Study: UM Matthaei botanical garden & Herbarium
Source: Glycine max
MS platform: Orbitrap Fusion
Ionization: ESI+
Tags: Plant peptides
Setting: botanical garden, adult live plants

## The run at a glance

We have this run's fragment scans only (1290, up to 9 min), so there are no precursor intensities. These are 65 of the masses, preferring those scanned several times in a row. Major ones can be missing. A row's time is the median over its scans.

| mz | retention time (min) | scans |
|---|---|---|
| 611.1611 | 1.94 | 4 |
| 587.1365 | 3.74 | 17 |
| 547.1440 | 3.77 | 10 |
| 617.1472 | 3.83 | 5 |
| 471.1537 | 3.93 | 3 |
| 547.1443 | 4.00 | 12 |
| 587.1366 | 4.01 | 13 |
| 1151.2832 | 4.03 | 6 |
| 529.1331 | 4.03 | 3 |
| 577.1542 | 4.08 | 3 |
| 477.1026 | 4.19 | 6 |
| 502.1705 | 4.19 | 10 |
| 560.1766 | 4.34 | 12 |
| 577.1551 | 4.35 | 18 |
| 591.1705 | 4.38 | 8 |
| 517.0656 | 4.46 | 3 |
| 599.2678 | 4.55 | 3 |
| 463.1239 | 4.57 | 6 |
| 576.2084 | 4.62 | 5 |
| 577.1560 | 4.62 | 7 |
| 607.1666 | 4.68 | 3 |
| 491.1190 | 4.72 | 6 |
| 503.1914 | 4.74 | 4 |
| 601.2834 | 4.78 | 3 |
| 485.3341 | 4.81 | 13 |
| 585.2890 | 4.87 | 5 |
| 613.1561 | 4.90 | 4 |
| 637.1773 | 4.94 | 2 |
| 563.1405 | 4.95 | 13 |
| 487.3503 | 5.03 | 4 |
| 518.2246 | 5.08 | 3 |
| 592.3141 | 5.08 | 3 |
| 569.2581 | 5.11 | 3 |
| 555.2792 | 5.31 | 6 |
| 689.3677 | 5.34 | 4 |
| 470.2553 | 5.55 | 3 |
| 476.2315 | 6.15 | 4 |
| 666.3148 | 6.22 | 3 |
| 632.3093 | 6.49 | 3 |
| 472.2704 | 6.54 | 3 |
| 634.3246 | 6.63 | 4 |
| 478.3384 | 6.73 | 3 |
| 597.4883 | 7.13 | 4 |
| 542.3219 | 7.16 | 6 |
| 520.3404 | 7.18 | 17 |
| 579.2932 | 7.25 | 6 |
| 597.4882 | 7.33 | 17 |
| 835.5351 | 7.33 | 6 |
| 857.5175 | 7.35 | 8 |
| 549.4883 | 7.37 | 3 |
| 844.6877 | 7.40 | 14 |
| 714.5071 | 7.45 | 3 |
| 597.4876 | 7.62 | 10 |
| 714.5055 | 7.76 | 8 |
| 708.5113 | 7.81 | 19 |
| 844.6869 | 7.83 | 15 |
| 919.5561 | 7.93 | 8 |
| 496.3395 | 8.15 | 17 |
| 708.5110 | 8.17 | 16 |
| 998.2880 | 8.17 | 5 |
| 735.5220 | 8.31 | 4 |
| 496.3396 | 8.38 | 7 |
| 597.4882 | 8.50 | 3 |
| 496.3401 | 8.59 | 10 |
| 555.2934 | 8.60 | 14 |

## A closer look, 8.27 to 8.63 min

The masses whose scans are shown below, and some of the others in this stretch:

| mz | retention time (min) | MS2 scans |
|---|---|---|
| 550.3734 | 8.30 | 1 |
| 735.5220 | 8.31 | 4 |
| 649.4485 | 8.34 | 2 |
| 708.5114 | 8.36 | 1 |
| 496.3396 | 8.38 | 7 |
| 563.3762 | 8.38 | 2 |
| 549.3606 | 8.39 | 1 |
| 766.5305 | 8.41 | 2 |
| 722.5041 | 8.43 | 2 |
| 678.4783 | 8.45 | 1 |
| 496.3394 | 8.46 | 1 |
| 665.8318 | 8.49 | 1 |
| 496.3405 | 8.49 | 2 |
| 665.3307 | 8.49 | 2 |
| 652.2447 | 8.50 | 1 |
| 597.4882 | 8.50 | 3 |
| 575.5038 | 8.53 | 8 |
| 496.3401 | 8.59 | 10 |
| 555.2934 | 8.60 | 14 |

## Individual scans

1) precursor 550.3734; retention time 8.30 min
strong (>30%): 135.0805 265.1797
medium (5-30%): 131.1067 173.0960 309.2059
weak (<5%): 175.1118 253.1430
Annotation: Tentatively CCCCOCCOCC(O)COc1ccc(C(C)(C)c2ccc(OCC(O)COCCCC)cc2)cc1 (C31H48O7, [M+NH4]+). Estimated probability 0.65.
Peaks:
131.1067 C7H15O2+
135.0805 C9H11O+
173.0960 C12H13O+
253.1430 C14H21O4+
265.1797 C16H25O3+
309.2059 C18H29O4+
Candidates for C31H48O7 [M+NH4]+, with the chance of each:
CCCCOCCOCC(O)COc1ccc(C(C)(C)c2ccc(OCC(O)COCCCC)cc2)cc1 (0.65)
CC(C)COCCOCC(O)COc1ccc(C(C)(C)c2ccc(OCC(O)COCC(C)C)cc2)cc1 (in silico) (0.03)
something else (0.32)

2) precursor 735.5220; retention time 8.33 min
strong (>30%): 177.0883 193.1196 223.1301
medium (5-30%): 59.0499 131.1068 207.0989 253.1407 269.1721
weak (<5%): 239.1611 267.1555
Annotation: Low-mass fragments fit 131.1068 C7H15O2+, 59.0499 C3H7O+. Tentative formulas, best first: C37H76NaO12+, score 0.23.

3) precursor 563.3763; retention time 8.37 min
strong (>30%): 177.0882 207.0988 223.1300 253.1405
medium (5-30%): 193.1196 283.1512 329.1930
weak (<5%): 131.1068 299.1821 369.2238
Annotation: Tentative formulas, best first: C27H56NaO10+, score 0.49.

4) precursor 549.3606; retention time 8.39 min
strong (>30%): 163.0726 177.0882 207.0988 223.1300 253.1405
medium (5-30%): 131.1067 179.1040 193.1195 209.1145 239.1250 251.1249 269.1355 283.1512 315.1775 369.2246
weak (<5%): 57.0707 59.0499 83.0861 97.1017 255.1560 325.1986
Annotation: Low-mass fragments fit 131.1067 C7H15O2+. Tentative formulas, best first: C26H54NaO10+, score 0.13.

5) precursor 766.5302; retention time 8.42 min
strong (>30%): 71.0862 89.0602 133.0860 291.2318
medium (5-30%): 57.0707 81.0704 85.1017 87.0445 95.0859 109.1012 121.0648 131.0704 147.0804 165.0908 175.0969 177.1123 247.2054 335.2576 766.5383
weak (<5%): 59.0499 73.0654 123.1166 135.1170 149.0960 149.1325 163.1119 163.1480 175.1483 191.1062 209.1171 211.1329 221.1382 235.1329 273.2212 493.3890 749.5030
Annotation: Tentatively CCCCCCCCCc1ccc(OCCOCCOCCOCCOCCOCCOCCOCCOCCOCCOCCOCCO)cc1 or a related isomer (C39H72O13, [M+NH4]+). Estimated probability 0.52.
Peaks:
57.0707 C4H9+
59.0499 C3H7O+
71.0862 C5H11+
81.0704 C6H9+
85.1017 C6H13+
87.0445 C4H7O2+
89.0602 C4H9O2+
95.0859 C7H11+
109.1012 C8H13+
121.0648 C8H9O+
131.0704 C6H11O3+
133.0860 C6H13O3+
147.0804 C10H11O+
149.0960 C10H13O+
149.1325 C11H17+
163.1480 C12H19+
165.0908 C10H13O2+
175.0969 C8H15O4+
175.1483 C13H19+
177.1123 C8H17O4+
191.1062 C12H15O2+
221.1382 C10H21O5+
247.2054 C17H27O+
273.2212 C19H29O+
291.2318 C19H31O2+
335.2576 C21H35O3+
749.5030 C39H73O13+ (NH3 lost)
766.5383 C39H76NO13+ (precursor)
Candidates for C39H72O13 [M+NH4]+, with the chance of each:
CCCCCCCCCc1ccc(OCCOCCOCCOCCOCCOCCOCCOCCOCCOCCOCCOCCO)cc1 (0.33)
CCCCCCC(C)(C)c1ccc(OCCOCCOCCOCCOCCOCCOCCOCCOCCOCCOCCOCCO)cc1 (0.04)
something else (0.63)

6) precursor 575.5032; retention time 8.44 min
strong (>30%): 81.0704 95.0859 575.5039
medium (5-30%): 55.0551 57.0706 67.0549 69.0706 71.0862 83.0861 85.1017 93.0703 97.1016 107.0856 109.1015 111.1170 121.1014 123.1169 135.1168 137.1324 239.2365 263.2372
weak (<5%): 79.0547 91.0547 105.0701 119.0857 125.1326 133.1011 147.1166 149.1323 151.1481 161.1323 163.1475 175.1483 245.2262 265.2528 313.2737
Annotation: Ion C37H67O4+, likely [M+H-H2O]+ of C37H68O5; structure open. Estimated probability 0.75.
Peaks:
55.0551 C4H7+
57.0706 C4H9+
67.0549 C5H7+
69.0706 C5H9+
71.0862 C5H11+
79.0547 C6H7+
81.0704 C6H9+
83.0861 C6H11+
85.1017 C6H13+
91.0547 C7H7+
93.0703 C7H9+
95.0859 C7H11+
97.1016 C7H13+
105.0701 C8H9+
107.0856 C8H11+
109.1015 C8H13+
111.1170 C8H15+
119.0857 C9H11+
121.1014 C9H13+
123.1169 C9H15+
125.1326 C9H17+
133.1011 C10H13+
135.1168 C10H15+
137.1324 C10H17+
147.1166 C11H15+
149.1323 C11H17+
151.1481 C11H19+
161.1323 C12H17+
163.1475 C12H19+
175.1483 C13H19+
239.2365 C16H31O+
245.2262 C18H29+
263.2372 C18H31O+
265.2528 C18H33O+
313.2737 C19H37O3+
575.5039 C37H67O4+ (precursor)

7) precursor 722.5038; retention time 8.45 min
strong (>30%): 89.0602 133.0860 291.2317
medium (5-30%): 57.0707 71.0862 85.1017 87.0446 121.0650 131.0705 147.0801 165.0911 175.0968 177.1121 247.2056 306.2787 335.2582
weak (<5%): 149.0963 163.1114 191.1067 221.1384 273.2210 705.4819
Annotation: Tentatively CCCCCCCCCc1ccc(OCCOCCOCCOCCOCCOCCOCCOCCOCCOCCOCCO)cc1 or a related isomer (C37H68O12, [M+NH4]+). Estimated probability 0.52.
Peaks:
57.0707 C4H9+
71.0862 C5H11+
85.1017 C6H13+
87.0446 C4H7O2+
89.0602 C4H9O2+
121.0650 C8H9O+
131.0705 C6H11O3+
133.0860 C6H13O3+
147.0801 C10H11O+
149.0963 C10H13O+
165.0911 C10H13O2+
175.0968 C8H15O4+
177.1121 C8H17O4+
247.2056 C17H27O+
291.2317 C19H31O2+
306.2787 C20H36NO+
335.2582 C21H35O3+
705.4819 C37H69O12+ (NH3 lost)
Candidates for C37H68O12 [M+NH4]+, with the chance of each:
CCCCCCCCCc1ccc(OCCOCCOCCOCCOCCOCCOCCOCCOCCOCCOCCO)cc1 (0.37)
CCCCCCC(C)(C)c1ccc(OCCOCCOCCOCCOCCOCCOCCOCCOCCOCCOCCO)cc1 (0.11)
CCC(C)CCC(CC)c1ccc(OCCOCCOCCOCCOCCOCCOCCOCCOCCOCCOCCO)cc1 (0.06)
something else (0.46)

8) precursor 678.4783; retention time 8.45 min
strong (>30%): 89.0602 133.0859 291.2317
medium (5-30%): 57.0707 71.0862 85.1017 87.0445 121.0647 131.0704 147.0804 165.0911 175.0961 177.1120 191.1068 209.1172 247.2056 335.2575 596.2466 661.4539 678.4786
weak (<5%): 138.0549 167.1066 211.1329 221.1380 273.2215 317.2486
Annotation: Tentatively CCCCCCCCCc1ccc(OCCOCCOCCOCCOCCOCCOCCOCCOCCOCCO)cc1 or a related isomer (C35H64O11, [M+NH4]+). Estimated probability 0.52.
Peaks:
57.0707 C4H9+
71.0862 C5H11+
85.1017 C6H13+
87.0445 C4H7O2+
89.0602 C4H9O2+
121.0647 C8H9O+
131.0704 C6H11O3+
133.0859 C6H13O3+
147.0804 C10H11O+
165.0911 C10H13O2+
175.0961 C8H15O4+
177.1120 C8H17O4+
191.1068 C12H15O2+
209.1172 C12H17O3+
221.1380 C10H21O5+
247.2056 C17H27O+
273.2215 C19H29O+
291.2317 C19H31O2+
335.2575 C21H35O3+
661.4539 C35H65O11+ (NH3 lost)
678.4786 C35H68NO11+ (precursor)
Candidates for C35H64O11 [M+NH4]+, with the chance of each:
CCCCCCCCCc1ccc(OCCOCCOCCOCCOCCOCCOCCOCCOCCOCCO)cc1 (0.18)
CCCCCCC(C)(C)c1ccc(OCCOCCOCCOCCOCCOCCOCCOCCOCCOCCO)cc1 (0.14)
CC(C)CC(C)CC(C)c1ccc(OCCOCCOCCOCCOCCOCCOCCOCCOCCOCCO)cc1 (0.06)
something else (0.62)

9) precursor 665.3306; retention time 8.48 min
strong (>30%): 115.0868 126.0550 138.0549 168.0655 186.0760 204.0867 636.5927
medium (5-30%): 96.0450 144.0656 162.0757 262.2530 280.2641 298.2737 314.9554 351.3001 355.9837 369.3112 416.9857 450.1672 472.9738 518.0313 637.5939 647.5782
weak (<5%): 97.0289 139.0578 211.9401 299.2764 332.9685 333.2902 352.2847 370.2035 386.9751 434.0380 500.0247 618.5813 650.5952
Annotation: Low-mass fragments fit 144.0656 C6H10NO3+, 126.0550 C6H8NO2+, 115.0868 C5H11N2O+, 96.0450 C5H6NO+.

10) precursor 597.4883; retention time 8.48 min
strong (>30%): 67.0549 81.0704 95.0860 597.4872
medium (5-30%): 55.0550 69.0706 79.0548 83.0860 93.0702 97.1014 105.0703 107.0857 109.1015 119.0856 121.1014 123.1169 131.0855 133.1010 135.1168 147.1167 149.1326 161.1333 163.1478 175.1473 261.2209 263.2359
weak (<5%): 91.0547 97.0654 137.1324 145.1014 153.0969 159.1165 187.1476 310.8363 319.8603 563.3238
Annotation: Tentative composition C39H65O4+.
Peaks:
55.0550 C4H7+
67.0549 C5H7+
69.0706 C5H9+
79.0548 C6H7+
81.0704 C6H9+
83.0860 C6H11+
91.0547 C7H7+
93.0702 C7H9+
95.0860 C7H11+
97.0654 C6H9O+
97.1014 C7H13+
105.0703 C8H9+
107.0857 C8H11+
109.1015 C8H13+
119.0856 C9H11+
121.1014 C9H13+
123.1169 C9H15+
131.0855 C10H11+
133.1010 C10H13+
135.1168 C10H15+
137.1324 C10H17+
145.1014 C11H13+
147.1167 C11H15+
149.1326 C11H17+
159.1165 C12H15+
161.1333 C12H17+
163.1478 C12H19+
187.1476 C14H19+
261.2209 C18H29O+
263.2359 C18H31O+
597.4872 C39H65O4+ (precursor)

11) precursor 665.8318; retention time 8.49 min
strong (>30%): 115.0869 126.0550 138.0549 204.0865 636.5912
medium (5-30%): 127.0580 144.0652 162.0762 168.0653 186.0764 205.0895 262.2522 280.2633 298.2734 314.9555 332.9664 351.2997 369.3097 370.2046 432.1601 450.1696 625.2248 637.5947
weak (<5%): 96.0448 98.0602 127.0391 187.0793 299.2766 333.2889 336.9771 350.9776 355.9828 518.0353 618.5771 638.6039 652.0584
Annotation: Low-mass fragments fit 144.0652 C6H10NO3+, 126.0550 C6H8NO2+, 115.0869 C5H11N2O+.

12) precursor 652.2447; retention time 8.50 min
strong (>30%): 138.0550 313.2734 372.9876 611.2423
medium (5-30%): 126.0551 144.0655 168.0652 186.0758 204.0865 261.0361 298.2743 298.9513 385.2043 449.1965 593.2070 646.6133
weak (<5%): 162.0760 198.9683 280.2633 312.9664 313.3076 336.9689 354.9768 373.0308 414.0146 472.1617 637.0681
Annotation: Tentative formulas, best first: C27H42NO17+, score 0.86. Top candidate: [M+NH4]+ of C27H38O17. If C27H42NO17+: peaks explained: 593.2070 C25H37O16+, 472.1617 C24H26NO9+, 336.9689 C9H5O14+, 313.2734 C19H37O3+, 298.2743 C18H36NO2+, 204.0865 C8H14NO5+, 186.0758 C8H12NO4+, 168.0652 C8H10NO3+, 162.0760 C6H12NO4+.

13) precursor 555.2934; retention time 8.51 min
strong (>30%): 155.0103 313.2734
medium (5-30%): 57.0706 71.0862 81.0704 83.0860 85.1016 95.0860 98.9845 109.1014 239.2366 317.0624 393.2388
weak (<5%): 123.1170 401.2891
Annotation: [M+H-H2O]+ of LPI 16:0, C25H49O12P. Estimated probability 0.91.
Peaks:
57.0706 C4H9+
71.0862 C5H11+
81.0704 C6H9+
83.0860 C6H11+
85.1016 C6H13+
95.0860 C7H11+
98.9845 H4O4P+
109.1014 C8H13+
155.0103 C3H8O5P+
239.2366 C16H31O+
313.2734 C19H37O3+
317.0624 C9H18O10P+
393.2388 C19H38O6P+
401.2891 C22H41O6+

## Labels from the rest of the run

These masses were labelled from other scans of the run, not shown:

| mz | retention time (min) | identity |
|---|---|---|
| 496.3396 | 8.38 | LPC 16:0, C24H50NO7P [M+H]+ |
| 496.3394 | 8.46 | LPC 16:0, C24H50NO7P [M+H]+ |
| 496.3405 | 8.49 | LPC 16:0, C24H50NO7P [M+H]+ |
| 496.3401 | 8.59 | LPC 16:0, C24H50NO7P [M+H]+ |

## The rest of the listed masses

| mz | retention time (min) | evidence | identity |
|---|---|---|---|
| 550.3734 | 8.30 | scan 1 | tentatively CCCCOCCOCC(O)COc1ccc(C(C)(C)c2ccc(OCC(O)COCCCC)cc2)cc1, C31H48O7 [M+NH4]+, usually a lab contaminant |
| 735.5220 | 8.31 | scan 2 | no label |
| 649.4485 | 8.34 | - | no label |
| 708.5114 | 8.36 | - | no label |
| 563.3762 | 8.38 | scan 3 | no label |
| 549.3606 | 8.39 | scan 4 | no label |
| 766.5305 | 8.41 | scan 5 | tentatively CCCCCCCCCc1ccc(OCCOCCOCCOCCOCCOCCOCCOCCOCCOCCOCCOCCO)cc1 or an isomer, C39H72O13 [M+NH4]+, usually a lab contaminant |
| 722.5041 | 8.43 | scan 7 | tentatively CCCCCCCCCc1ccc(OCCOCCOCCOCCOCCOCCOCCOCCOCCOCCOCCO)cc1 or an isomer, C37H68O12 [M+NH4]+, usually a lab contaminant |
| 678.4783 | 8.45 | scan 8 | tentatively CCCCCCCCCc1ccc(OCCOCCOCCOCCOCCOCCOCCOCCOCCOCCO)cc1 or an isomer, C35H64O11 [M+NH4]+, usually a lab contaminant |
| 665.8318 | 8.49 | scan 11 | no label |
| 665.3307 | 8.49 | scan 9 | no label |
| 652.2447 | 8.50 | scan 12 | no label |
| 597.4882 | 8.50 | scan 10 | tentatively C39H65O4+ |
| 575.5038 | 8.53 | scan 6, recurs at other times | probably C37H68O5 [M+H-H2O]+ (perhaps background, or a peak's tail) |
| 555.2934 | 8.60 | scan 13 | LPI 16:0, C25H49O12P [M+H-H2O]+ |